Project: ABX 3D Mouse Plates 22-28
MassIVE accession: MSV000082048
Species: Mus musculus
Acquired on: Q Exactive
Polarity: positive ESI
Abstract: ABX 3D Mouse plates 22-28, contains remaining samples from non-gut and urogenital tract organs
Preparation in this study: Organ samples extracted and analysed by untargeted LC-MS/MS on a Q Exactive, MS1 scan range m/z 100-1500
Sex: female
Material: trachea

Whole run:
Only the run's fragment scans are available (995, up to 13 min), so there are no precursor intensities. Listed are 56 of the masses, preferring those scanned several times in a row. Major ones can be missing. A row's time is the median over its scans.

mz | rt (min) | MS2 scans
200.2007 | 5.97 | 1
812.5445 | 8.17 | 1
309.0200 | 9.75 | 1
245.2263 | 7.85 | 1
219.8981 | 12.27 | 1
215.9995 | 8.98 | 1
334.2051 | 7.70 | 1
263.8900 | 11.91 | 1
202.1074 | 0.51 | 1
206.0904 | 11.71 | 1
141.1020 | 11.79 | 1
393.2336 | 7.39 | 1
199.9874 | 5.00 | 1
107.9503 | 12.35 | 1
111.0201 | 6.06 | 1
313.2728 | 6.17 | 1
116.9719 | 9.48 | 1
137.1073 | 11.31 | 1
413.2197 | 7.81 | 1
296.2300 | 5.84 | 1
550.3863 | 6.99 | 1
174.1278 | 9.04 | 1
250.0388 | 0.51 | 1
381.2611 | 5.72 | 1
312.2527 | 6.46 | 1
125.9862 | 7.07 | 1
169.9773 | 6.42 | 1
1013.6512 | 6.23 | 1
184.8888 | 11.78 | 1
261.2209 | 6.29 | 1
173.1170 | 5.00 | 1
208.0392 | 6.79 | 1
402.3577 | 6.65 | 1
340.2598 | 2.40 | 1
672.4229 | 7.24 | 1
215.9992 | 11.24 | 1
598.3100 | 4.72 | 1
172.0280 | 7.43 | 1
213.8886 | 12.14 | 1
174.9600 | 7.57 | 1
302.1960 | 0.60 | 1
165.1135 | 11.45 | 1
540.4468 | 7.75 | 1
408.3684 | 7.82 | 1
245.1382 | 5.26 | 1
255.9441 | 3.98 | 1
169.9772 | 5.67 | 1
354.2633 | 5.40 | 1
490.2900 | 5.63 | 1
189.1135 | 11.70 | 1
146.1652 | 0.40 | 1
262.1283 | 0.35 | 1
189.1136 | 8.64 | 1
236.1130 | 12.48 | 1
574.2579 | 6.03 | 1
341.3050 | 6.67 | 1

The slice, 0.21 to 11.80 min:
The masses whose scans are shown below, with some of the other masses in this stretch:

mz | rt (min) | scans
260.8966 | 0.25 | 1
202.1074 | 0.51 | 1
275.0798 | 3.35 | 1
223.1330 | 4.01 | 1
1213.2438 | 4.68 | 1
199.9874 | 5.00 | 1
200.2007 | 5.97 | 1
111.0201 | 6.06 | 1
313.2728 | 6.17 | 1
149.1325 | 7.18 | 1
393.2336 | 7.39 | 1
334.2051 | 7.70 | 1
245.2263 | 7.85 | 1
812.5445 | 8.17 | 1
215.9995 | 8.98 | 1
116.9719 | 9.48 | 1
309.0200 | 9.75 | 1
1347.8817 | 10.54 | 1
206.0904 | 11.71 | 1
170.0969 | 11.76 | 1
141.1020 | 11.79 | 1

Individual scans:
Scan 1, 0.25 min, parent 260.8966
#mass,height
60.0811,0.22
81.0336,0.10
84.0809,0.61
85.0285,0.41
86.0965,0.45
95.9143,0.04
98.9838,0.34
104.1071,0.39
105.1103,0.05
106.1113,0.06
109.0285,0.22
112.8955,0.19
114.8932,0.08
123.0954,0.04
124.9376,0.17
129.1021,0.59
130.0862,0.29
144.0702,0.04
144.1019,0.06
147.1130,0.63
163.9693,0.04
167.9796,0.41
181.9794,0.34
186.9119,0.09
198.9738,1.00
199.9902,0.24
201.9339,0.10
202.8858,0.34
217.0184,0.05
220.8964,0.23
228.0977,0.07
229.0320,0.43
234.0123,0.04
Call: Low-mass fragments fit 60.0811 C3H10N+.

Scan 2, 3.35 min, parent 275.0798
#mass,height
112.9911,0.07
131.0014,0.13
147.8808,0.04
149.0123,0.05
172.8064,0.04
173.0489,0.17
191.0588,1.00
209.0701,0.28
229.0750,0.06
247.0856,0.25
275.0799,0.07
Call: Reads as metal adduct ion. (p = 0.70)

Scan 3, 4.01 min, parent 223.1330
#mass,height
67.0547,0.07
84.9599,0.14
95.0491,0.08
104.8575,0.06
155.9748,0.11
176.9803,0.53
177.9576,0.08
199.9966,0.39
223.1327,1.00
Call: Ion formula probably C13H19O3+. This scan alone may not settle the call. Some main peaks are unassigned, so the spectrum may be mixed.

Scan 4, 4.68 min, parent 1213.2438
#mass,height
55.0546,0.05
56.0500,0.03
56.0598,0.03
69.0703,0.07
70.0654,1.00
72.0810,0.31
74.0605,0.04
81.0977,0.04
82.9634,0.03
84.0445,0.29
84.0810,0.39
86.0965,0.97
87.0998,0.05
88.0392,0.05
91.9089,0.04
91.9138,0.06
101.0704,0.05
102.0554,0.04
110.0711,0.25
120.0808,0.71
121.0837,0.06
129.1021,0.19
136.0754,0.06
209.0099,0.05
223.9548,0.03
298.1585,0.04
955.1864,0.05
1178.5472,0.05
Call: Low-mass fragments fit 129.1021 C6H13N2O+, 120.0808 C8H10N+, 110.0711 C5H8N3+, 86.0965 C5H12N+, 84.0810 C5H10N+, 84.0445 C4H6NO+, 72.0810 C4H10N+, 70.0654 C4H8N+, 69.0703 C5H9+, 55.0546 C4H7+.

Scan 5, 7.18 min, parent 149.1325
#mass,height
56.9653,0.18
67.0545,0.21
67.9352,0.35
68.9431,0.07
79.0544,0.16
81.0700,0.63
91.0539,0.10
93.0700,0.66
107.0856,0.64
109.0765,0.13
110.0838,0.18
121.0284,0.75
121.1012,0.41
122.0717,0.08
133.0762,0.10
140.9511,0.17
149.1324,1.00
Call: Ion formula C11H17+; adduct and structure open. (p = 1.00).
Annotated peaks:
  m/z 149.1324 C11H17+ (precursor)
  m/z 121.1012 C9H13+
  m/z 107.0856 C8H11+
  m/z 93.0700 C7H9+
  m/z 91.0539 C7H7+
  m/z 81.0700 C6H9+
  m/z 79.0544 C6H7+
  m/z 67.0545 C5H7+

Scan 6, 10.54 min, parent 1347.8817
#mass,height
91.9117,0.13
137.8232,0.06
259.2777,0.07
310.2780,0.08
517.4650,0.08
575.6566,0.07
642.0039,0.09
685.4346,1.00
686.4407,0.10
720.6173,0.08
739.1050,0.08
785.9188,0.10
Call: Ion formula probably C84H126NaO8P2+. Another ion of the same compound would help confirm this. Some main peaks are unassigned, so the spectrum may be mixed.

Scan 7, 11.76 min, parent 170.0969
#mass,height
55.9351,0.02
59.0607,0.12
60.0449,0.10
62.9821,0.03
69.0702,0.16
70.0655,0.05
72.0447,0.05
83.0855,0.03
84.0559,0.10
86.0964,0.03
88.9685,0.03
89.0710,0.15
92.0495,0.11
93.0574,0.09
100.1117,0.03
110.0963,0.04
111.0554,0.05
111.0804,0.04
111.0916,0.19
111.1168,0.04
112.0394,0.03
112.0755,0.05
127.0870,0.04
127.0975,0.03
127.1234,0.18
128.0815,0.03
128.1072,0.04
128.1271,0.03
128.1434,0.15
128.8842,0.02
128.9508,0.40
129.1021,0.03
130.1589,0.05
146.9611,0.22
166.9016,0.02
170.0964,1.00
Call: Losses from the precursor: C6H6 to 92.0495. Low-mass fragments fit 92.0495 C6H6N+.

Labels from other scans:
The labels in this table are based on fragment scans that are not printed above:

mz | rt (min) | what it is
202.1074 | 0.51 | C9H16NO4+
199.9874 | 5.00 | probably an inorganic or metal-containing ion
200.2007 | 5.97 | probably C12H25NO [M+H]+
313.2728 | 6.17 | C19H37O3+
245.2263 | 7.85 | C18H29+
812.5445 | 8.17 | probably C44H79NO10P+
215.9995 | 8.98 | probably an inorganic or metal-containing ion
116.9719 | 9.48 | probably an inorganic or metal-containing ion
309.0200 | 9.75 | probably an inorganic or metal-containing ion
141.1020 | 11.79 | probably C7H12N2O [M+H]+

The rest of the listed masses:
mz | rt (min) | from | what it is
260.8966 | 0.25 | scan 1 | unassigned
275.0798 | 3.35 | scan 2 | probably a metal adduct ion
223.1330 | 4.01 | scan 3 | tentatively C13H19O3+ (the spectrum may be mixed)
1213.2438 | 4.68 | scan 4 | unassigned
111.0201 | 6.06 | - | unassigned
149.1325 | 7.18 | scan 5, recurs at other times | C11H17+ (perhaps background, or a peak's tail)
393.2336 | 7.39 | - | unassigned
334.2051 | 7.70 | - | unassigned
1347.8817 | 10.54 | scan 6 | tentatively C84H126NaO8P2+ (the spectrum may be mixed)
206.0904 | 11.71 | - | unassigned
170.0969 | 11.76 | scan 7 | unassigned